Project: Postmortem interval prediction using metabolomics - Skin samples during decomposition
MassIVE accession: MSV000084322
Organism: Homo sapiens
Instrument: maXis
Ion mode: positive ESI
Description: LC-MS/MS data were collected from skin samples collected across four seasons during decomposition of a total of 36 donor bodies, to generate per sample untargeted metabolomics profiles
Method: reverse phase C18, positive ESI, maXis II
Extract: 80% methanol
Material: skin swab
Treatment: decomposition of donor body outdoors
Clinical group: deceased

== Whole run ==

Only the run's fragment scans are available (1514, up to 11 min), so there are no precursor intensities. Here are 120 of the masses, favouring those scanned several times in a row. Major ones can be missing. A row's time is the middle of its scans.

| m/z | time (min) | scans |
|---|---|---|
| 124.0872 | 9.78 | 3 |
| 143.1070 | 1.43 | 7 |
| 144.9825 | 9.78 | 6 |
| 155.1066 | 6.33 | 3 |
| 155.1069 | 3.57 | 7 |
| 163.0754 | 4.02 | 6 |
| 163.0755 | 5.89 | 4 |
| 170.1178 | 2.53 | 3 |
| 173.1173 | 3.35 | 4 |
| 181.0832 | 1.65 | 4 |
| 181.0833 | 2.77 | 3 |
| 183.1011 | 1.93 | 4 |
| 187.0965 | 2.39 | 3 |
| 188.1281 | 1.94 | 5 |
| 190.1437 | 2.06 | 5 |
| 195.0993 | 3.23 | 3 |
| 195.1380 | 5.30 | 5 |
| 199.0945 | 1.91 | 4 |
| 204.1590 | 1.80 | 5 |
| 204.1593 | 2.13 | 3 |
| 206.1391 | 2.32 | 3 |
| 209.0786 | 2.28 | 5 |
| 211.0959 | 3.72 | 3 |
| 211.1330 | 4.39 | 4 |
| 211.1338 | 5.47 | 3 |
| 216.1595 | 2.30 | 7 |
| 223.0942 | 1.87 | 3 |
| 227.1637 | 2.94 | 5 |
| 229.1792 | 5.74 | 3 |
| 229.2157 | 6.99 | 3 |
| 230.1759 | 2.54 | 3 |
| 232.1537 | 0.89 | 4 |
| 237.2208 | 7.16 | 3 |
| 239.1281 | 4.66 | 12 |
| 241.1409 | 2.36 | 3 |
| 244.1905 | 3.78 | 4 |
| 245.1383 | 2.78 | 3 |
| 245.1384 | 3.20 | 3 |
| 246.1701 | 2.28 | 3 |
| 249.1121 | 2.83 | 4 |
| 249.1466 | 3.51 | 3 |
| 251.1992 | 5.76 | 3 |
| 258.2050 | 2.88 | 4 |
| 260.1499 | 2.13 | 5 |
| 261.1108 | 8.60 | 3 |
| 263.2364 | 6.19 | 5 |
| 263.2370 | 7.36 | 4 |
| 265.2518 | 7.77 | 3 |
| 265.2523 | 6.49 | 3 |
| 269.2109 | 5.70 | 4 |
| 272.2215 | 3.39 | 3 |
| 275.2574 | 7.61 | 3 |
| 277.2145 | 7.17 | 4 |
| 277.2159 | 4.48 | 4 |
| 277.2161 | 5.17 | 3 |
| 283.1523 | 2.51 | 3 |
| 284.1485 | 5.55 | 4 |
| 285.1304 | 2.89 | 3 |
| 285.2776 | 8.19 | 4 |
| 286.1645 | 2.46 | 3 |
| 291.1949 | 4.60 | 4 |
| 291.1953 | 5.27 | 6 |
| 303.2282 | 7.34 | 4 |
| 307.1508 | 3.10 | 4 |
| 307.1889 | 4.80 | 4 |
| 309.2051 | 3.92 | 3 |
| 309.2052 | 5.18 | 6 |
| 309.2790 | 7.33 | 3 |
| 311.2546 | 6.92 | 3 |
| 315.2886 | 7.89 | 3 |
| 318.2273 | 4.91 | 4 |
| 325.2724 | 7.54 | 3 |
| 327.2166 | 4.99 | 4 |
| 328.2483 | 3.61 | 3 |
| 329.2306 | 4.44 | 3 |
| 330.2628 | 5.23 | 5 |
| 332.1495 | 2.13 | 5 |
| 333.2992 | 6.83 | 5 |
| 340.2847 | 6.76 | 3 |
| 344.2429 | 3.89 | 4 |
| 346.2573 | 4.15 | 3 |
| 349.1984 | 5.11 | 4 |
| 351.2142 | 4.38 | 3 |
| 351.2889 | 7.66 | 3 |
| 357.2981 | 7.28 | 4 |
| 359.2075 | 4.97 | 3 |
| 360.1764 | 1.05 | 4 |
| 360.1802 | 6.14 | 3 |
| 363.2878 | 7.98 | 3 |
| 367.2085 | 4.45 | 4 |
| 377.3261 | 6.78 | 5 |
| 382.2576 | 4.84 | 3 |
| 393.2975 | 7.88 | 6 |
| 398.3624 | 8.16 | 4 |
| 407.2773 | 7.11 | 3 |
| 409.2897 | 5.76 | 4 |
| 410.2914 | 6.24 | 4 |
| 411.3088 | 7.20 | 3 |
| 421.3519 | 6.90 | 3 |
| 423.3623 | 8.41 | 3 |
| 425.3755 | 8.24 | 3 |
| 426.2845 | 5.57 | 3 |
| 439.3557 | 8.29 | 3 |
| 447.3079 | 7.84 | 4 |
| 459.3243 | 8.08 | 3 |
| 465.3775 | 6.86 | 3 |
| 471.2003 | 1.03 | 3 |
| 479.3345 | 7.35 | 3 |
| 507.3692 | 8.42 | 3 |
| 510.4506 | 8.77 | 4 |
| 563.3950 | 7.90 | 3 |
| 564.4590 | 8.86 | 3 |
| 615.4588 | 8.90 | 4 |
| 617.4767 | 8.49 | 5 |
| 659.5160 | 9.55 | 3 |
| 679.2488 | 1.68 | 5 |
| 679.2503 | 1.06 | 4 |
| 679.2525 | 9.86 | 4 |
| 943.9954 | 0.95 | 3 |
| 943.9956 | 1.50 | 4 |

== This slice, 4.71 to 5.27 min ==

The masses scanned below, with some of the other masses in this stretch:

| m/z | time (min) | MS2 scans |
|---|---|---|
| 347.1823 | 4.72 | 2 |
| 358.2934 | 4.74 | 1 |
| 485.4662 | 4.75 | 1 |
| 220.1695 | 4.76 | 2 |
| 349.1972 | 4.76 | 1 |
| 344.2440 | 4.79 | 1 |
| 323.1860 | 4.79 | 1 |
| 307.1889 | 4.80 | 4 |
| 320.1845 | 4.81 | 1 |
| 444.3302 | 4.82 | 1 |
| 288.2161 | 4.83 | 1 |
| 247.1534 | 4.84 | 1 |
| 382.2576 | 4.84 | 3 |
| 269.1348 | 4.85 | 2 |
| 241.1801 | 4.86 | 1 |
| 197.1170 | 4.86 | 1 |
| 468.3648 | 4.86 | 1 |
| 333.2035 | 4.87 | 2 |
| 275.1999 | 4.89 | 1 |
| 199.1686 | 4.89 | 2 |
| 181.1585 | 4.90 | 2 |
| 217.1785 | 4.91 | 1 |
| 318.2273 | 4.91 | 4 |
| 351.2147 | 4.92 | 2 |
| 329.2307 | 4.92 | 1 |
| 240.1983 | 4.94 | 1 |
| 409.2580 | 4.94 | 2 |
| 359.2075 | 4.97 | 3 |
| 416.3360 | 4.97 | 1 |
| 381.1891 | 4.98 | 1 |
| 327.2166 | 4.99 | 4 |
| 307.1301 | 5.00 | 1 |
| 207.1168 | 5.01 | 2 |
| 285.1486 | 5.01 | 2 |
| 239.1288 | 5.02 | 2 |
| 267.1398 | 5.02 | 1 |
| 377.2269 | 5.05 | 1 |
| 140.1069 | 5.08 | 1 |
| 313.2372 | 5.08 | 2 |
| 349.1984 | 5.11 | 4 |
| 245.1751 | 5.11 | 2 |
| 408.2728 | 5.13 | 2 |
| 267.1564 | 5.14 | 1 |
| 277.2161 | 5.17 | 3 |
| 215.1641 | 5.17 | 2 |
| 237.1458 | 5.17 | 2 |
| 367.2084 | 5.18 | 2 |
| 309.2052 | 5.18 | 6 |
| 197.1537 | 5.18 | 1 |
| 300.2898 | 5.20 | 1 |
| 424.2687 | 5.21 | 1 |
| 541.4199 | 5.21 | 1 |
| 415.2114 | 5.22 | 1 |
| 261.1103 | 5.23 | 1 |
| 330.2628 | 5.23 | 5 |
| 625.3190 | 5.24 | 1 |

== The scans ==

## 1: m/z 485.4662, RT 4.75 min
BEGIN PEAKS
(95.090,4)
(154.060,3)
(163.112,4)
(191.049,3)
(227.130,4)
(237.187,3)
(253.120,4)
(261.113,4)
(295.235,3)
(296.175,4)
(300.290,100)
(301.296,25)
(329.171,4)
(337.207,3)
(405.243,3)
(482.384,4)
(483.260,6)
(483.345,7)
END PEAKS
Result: Ranked ion formulas (unconfirmed): C29H61N2O3+ 0.12.

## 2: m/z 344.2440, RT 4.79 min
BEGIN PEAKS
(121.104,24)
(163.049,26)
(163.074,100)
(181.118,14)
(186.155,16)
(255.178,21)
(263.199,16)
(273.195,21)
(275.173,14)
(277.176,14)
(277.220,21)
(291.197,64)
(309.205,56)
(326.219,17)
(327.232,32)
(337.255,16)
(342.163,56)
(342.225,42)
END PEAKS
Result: Ion formula C18H34NO5+; adduct and structure open. A better scan would help confirm this.

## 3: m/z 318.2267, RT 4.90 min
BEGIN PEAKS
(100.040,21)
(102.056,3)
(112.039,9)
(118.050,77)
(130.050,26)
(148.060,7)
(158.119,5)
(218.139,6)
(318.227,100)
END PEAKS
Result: Tentative composition C16H32NO5+. (p = 0.78).
Peak assignments: m/z 100.040 C4H6NO2+ | m/z 112.039 C5H6NO2+ | m/z 118.050 C4H8NO3+ | m/z 130.050 C5H8NO3+ | m/z 148.060 C5H10NO4+ | m/z 158.119 C8H16NO2+ | m/z 218.139 C10H20NO4+ | m/z 318.227 C16H32NO5+ (precursor)

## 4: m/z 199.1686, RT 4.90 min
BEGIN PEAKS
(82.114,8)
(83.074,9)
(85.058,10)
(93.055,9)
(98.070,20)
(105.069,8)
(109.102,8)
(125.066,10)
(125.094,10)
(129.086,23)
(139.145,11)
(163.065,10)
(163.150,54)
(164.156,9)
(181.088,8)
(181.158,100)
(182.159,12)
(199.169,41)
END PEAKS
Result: Ion C12H23O2+, likely [M+H]+ of C12H22O2; structure open. (p = 0.90). Likely class: Lactones.
Chance of each structure for C12H22O2 [M+H]+: 5-Dodecanolide, CCCCCCCC1CCCC(=O)O1 (0.24) | 6-hexyl-5-methyloxan-2-one, CCCCCCC1OC(=O)CCC1C (0.13) | 9-butyloxonan-2-one, CCCCC1CCCCCCC(=O)O1 (0.05) | 6-hexyl-4-methyloxan-2-one, CCCCCCC1CC(C)CC(=O)O1 (0.04) | 10-Methylundecan-4-olide, CC(C)CCCCCC1CCC(=O)O1 (0.03) | other (0.51)
Peak assignments: m/z 105.069 C8H9+ | m/z 109.102 C8H13+ loss of C4H10O2 | m/z 163.150 C12H19+ loss of 2 H2O | m/z 181.158 C12H21O+ loss of H2O | m/z 199.169 C12H23O2+ (precursor)

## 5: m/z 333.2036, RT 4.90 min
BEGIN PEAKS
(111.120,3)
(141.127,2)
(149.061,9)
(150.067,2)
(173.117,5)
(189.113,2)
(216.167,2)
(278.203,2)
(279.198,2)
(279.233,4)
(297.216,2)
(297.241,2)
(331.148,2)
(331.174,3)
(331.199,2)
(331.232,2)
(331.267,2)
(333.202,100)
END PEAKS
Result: Tentative composition C20H29O4+. A better scan would help confirm this.

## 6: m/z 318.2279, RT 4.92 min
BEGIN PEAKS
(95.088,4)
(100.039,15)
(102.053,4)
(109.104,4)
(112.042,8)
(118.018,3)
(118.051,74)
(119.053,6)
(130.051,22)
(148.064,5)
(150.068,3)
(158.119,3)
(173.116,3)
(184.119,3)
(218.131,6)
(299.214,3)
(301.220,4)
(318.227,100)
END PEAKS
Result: Ranked ion formulas (unconfirmed): C16H32NO5+ 0.38.

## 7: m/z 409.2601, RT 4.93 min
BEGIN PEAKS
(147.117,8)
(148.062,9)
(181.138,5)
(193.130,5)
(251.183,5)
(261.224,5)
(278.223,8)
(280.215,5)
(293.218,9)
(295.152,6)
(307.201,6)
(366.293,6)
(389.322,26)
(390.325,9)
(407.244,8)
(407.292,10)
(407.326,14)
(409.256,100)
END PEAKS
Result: Not annotated.

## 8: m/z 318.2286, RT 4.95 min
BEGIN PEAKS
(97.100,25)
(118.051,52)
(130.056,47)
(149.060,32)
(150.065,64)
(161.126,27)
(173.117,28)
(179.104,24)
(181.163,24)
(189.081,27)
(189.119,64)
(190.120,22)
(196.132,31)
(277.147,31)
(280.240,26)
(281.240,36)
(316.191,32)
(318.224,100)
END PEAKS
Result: Tentative composition C16H32NO5+. A better scan would help confirm this. Some main peaks are unassigned, so the spectrum may be mixed.

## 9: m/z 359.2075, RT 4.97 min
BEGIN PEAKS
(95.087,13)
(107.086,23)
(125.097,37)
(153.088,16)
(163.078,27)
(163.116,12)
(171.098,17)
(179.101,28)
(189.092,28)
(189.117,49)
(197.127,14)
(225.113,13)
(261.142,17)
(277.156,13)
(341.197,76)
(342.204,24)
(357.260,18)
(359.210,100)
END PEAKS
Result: Mass differences fit H2O to 341.197. Low-mass fragments fit 107.086 C8H11+.

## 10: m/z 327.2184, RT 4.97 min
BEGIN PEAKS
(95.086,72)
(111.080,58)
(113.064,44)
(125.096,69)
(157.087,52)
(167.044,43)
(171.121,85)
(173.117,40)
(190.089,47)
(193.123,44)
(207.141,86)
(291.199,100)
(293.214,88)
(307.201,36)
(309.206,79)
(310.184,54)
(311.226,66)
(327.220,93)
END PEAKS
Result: Tentative composition C18H31O5+. A better scan would help confirm this. Some main peaks are unassigned, so the spectrum may be mixed.

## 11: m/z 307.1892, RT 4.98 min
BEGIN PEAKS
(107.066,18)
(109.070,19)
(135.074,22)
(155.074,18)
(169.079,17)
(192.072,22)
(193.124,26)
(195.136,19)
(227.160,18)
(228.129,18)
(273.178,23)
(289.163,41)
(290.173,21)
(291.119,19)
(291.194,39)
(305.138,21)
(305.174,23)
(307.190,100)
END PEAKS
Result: Tentative composition C18H27O4+. A better scan would help confirm this.

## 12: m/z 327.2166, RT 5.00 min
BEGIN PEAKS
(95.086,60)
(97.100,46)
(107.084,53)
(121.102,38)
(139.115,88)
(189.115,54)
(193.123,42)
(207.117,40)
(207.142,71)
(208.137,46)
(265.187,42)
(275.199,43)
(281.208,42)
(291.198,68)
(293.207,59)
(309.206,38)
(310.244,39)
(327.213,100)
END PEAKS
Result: Ion formula C18H31O5+; adduct and structure open. A better scan would help confirm this. Some main peaks are unassigned, so the spectrum may be mixed.

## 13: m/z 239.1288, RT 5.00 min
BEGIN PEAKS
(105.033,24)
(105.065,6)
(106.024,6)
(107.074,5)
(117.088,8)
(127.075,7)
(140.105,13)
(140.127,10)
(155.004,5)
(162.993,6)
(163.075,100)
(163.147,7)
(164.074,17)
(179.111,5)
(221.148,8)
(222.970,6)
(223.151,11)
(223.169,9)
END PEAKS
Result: Ion C13H19O4+, likely [M+H]+ of C13H18O4; structure open. (p = 0.93). Likely class: Benzene and substituted derivatives. A better scan would help confirm this.
Peak assignments: m/z 105.033 C7H5O+ | m/z 127.075 C7H11O2+ | m/z 163.075 C10H11O2+ loss of C3H8O2

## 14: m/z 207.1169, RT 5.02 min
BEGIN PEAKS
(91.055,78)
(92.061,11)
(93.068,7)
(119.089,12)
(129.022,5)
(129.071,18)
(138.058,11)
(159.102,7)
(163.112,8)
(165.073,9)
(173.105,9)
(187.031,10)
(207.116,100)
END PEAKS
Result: Ion formula C16H15+; adduct and structure open. A better scan would help confirm this. (p = 0.95).
Peak assignments: m/z 91.055 C7H7+ | m/z 93.068 C7H9+ | m/z 129.071 C10H9+ loss of C6H6 | m/z 207.116 C16H15+ (precursor)

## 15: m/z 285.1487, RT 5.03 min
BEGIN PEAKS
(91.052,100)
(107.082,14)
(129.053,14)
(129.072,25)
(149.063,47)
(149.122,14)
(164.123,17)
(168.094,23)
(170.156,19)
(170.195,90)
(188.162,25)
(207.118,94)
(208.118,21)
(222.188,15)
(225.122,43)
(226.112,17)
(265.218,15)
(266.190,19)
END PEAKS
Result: Tentative composition C18H21O3+. A better scan would help confirm this. Some main peaks are unassigned, so the spectrum may be mixed.

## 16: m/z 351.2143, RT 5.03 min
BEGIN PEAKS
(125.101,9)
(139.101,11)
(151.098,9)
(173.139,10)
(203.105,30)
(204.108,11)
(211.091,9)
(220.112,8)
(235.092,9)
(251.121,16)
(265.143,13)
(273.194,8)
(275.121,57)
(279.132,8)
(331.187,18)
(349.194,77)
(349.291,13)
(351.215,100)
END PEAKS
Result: Tentative composition C20H31O5+. A better scan would help confirm this.

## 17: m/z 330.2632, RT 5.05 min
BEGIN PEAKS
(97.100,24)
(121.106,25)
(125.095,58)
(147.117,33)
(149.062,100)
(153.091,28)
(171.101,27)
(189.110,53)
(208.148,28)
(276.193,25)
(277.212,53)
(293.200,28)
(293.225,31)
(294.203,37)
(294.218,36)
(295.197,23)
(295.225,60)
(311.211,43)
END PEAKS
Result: Tentative composition C18H36NO4+. Some main peaks are unassigned, so the spectrum may be mixed.

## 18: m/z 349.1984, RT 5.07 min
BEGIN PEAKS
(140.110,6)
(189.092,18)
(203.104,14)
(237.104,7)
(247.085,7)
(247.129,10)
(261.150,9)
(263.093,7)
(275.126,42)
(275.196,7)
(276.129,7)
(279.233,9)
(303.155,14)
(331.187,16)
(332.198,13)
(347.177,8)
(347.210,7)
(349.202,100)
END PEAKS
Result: Tentative composition C20H29O5+. A better scan would help confirm this.

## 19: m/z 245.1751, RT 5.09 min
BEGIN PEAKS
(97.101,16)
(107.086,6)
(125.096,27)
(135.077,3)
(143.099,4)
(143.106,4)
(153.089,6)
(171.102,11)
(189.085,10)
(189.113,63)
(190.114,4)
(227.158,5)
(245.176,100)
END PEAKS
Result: Ion C13H25O4+, likely [M+H]+ of C13H24O4; structure open. (p = 0.92).
Peak assignments: m/z 97.101 C7H13+ | m/z 107.086 C8H11+ | m/z 125.096 C8H13O+ | m/z 143.106 C8H15O2+ | m/z 171.102 C9H15O3+ loss of C4H10O | m/z 189.113 C9H17O4+ loss of C4H8 | m/z 245.176 C13H25O4+ (precursor)

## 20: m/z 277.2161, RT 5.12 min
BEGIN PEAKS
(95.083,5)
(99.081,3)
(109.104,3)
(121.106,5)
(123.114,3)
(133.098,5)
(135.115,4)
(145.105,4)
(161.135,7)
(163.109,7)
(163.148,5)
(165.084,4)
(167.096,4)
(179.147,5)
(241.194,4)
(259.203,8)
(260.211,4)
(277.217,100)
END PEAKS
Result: Ion formula C18H29O2+; adduct and structure open.

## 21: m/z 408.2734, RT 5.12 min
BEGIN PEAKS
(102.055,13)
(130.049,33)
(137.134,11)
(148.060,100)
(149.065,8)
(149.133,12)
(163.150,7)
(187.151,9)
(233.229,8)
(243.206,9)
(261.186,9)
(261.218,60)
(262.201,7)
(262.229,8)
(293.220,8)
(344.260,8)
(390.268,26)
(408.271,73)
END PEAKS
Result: Ion C23H38NO5+, likely [M+H]+ of C23H37NO5; structure open. (p = 0.83). Likely class: Carboxylic acids and derivatives.
Peak assignments: m/z 102.055 C4H8NO2+ | m/z 130.049 C5H8NO3+ | m/z 137.134 C10H17+ | m/z 148.060 C5H10NO4+ | m/z 149.133 C11H17+ | m/z 163.150 C12H19+ | m/z 261.186 C17H25O2+ | m/z 262.201 C13H28NO4+ | m/z 344.260 C22H34NO2+ loss of CH2O2 + H2O | m/z 390.268 C23H36NO4+ loss of H2O | m/z 408.271 C23H38NO5+ (precursor)

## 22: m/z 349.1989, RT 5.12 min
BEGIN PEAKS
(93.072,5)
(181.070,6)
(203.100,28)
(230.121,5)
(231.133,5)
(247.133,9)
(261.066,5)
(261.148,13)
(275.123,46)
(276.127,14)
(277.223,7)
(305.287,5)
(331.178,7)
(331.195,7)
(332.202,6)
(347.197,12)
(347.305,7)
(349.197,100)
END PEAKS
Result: Tentative composition C20H29O5+. A better scan would help confirm this.

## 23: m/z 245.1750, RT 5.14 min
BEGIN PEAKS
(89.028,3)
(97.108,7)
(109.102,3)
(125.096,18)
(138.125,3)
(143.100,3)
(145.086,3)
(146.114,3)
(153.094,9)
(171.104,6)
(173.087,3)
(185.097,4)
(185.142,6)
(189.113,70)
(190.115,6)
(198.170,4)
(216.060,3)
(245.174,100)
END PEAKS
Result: Ion C13H25O4+, likely [M+H]+ of C13H24O4; structure open. A better scan would help confirm this. (p = 0.89).
Peak assignments: m/z 109.102 C8H13+ | m/z 125.096 C8H13O+ | m/z 145.086 C7H13O3+ | m/z 171.104 C9H15O3+ loss of C4H10O | m/z 189.113 C9H17O4+ loss of C4H8 | m/z 245.174 C13H25O4+ (precursor)

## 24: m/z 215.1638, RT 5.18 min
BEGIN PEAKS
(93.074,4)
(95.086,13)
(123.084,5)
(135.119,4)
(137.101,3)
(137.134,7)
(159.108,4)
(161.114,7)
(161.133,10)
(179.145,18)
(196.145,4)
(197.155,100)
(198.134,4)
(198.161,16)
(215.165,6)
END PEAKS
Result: Ion C12H23O3+, likely [M+H]+ of C12H22O3; structure open. (p = 0.94).
Peak assignments: m/z 95.086 C7H11+ | m/z 137.134 C10H17+ loss of C2H6O3 | m/z 161.133 C12H17+ loss of 3 H2O | m/z 179.145 C12H19O+ loss of 2 H2O | m/z 197.155 C12H21O2+ loss of H2O | m/z 215.165 C12H23O3+ (precursor)

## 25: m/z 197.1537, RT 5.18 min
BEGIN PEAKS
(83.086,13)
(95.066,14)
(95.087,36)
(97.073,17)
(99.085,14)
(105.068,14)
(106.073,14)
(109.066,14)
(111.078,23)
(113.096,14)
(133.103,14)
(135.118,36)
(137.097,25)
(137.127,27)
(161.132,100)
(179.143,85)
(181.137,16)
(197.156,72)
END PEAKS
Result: Elutes with scan 24, and together they fit one molecule, C12H22O3, as [M+H]+ there and [M+H-H2O]+ here. So this ion is probably C12H21O2+.
Chance of each structure for C12H20O2 [M+H]+: 6-Dodecen-4-olide, CCCCCC=CCC1CCC(=O)O1 (0.31) | CC1OC2CCCCC(=O)C2(C)C1C (0.13) | 5,5-dibutylfuran-2-one, CCCCC1(CCCC)C=CC(=O)O1 (0.05) | other (0.51)
Peak assignments: m/z 83.086 C6H11+ | m/z 95.087 C7H11+ | m/z 109.066 C7H9O+ loss of C5H12O | m/z 113.096 C7H13O+ loss of C5H8O | m/z 135.118 C10H15+ loss of C2H6O2 | m/z 137.097 C9H13O+ loss of C3H8O | m/z 161.132 C12H17+ loss of 2 H2O | m/z 179.143 C12H19O+ loss of H2O | m/z 197.156 C12H21O2+ (precursor)

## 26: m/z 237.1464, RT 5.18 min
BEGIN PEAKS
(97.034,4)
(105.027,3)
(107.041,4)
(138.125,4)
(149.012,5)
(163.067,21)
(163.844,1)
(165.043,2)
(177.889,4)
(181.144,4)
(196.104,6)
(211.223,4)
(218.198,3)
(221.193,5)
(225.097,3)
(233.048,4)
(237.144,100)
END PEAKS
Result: Comes out with scan 24, and together they fit one molecule, C12H22O3, as [M+H]+ there and [M+Na]+ here. So this ion is probably C12H22NaO3+.

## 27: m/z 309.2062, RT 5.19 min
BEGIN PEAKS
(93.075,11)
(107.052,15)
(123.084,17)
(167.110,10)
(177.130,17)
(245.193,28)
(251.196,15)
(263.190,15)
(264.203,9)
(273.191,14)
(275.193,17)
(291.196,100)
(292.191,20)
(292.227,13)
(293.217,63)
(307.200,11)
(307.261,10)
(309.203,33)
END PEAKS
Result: Tentative composition C18H29O4+. A better scan would help confirm this. Some main peaks are unassigned, so the spectrum may be mixed.

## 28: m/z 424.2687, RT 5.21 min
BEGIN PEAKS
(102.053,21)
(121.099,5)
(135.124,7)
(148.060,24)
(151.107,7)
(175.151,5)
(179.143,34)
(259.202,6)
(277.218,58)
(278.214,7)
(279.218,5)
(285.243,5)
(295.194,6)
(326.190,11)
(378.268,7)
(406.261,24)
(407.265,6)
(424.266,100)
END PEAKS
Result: Ion C23H38NO6+, likely [M+H]+ of C23H37NO6; structure open. (p = 0.92). Likely class: Carboxylic acids and derivatives.
Peak assignments: m/z 102.053 C4H8NO2+ | m/z 148.060 C5H10NO4+ | m/z 179.143 C12H19O+ | m/z 277.218 C18H29O2+ | m/z 278.214 C17H28NO2+ | m/z 279.218 C14H31O5+ | m/z 285.243 C17H33O3+ | m/z 378.268 C22H36NO4+ loss of CH2O2 | m/z 406.261 C23H36NO5+ loss of H2O | m/z 424.266 C23H38NO6+ (precursor)

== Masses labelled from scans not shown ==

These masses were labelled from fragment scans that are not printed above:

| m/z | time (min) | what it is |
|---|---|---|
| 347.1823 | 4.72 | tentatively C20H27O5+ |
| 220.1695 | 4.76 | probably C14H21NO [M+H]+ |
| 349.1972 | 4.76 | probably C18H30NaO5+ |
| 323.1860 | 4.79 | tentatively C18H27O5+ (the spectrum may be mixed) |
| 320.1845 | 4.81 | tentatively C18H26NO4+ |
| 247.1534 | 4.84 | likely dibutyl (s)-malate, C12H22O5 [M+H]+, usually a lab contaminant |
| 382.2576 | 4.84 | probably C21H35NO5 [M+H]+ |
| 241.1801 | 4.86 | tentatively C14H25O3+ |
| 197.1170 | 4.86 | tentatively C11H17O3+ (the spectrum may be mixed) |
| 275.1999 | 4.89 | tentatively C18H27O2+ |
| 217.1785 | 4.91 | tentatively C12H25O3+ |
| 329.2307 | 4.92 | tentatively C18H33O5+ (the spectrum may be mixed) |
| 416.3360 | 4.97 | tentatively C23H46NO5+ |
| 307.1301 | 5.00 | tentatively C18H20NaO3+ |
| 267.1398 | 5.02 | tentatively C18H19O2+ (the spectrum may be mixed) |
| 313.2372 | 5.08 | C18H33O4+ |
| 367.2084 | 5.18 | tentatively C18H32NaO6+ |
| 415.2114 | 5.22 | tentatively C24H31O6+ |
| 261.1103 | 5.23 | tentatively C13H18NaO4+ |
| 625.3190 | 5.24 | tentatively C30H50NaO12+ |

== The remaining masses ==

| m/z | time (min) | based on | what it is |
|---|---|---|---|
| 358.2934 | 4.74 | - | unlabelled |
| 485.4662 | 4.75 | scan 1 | unlabelled |
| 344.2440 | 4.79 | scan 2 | probably C18H34NO5+ |
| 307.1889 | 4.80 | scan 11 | tentatively C18H27O4+ |
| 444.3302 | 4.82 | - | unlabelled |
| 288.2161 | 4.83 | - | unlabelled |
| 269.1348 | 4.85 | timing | probably [M+Na]+ of the molecule that gives 247.1534 (likely dibutyl (s)-malate), usually a lab contaminant |
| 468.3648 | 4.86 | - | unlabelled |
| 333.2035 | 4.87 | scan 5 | tentatively C20H29O4+ |
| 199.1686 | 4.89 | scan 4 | probably C12H22O2 [M+H]+ |
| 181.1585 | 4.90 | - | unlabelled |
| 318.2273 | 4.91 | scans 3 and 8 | tentatively C16H32NO5+ |
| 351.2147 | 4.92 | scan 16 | tentatively C20H31O5+ |
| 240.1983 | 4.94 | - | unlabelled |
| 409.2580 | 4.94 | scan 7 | unlabelled |
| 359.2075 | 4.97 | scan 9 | unlabelled |
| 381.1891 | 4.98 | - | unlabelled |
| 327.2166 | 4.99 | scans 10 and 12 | tentatively C18H31O5+ (the spectrum may be mixed) |
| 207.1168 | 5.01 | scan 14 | probably C16H15+ |
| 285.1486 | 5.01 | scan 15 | tentatively C18H21O3+ (the spectrum may be mixed) |
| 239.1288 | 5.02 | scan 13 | probably C13H18O4 [M+H]+ |
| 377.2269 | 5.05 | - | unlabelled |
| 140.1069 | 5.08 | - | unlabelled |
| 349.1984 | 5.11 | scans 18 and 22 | tentatively C20H29O5+ |
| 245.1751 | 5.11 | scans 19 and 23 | probably C13H24O4 [M+H]+ |
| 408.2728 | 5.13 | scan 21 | probably C23H37NO5 [M+H]+ |
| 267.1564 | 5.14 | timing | probably [M+Na]+ of the molecule that gives 245.1751 (C13H24O4) |
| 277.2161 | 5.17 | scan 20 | probably C18H29O2+ |
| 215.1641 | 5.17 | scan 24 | probably C12H22O3 [M+H]+ |
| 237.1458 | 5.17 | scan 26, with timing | probably [M+Na]+ of the molecule that gives 215.1641 (C12H22O3) |
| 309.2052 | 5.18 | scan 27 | tentatively C18H29O4+ (the spectrum may be mixed) |
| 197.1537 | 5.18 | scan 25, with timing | probably [M+H-H2O]+ of the molecule that gives 215.1641 (C12H22O3) |
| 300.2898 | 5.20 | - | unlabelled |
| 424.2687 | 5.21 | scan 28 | probably C23H37NO6 [M+H]+ |
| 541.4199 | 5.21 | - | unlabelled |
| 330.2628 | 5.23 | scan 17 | tentatively C18H36NO4+ (the spectrum may be mixed) |

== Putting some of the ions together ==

- At 4.84 min, 2 masses probably come from one molecule, likely dibutyl (s)-malate (C12H22O5), usually a lab contaminant: 247.1534 [M+H]+ and 269.1348 [M+Na]+.
- At 5.11 min, 2 masses probably come from one molecule, C13H24O4: 245.1751 [M+H]+ and 267.1564 [M+Na]+.
- At 5.17 min, 3 masses probably come from one molecule, C12H22O3: 215.1641 [M+H]+, 237.1458 [M+Na]+ and 197.1537 [M+H-H2O]+.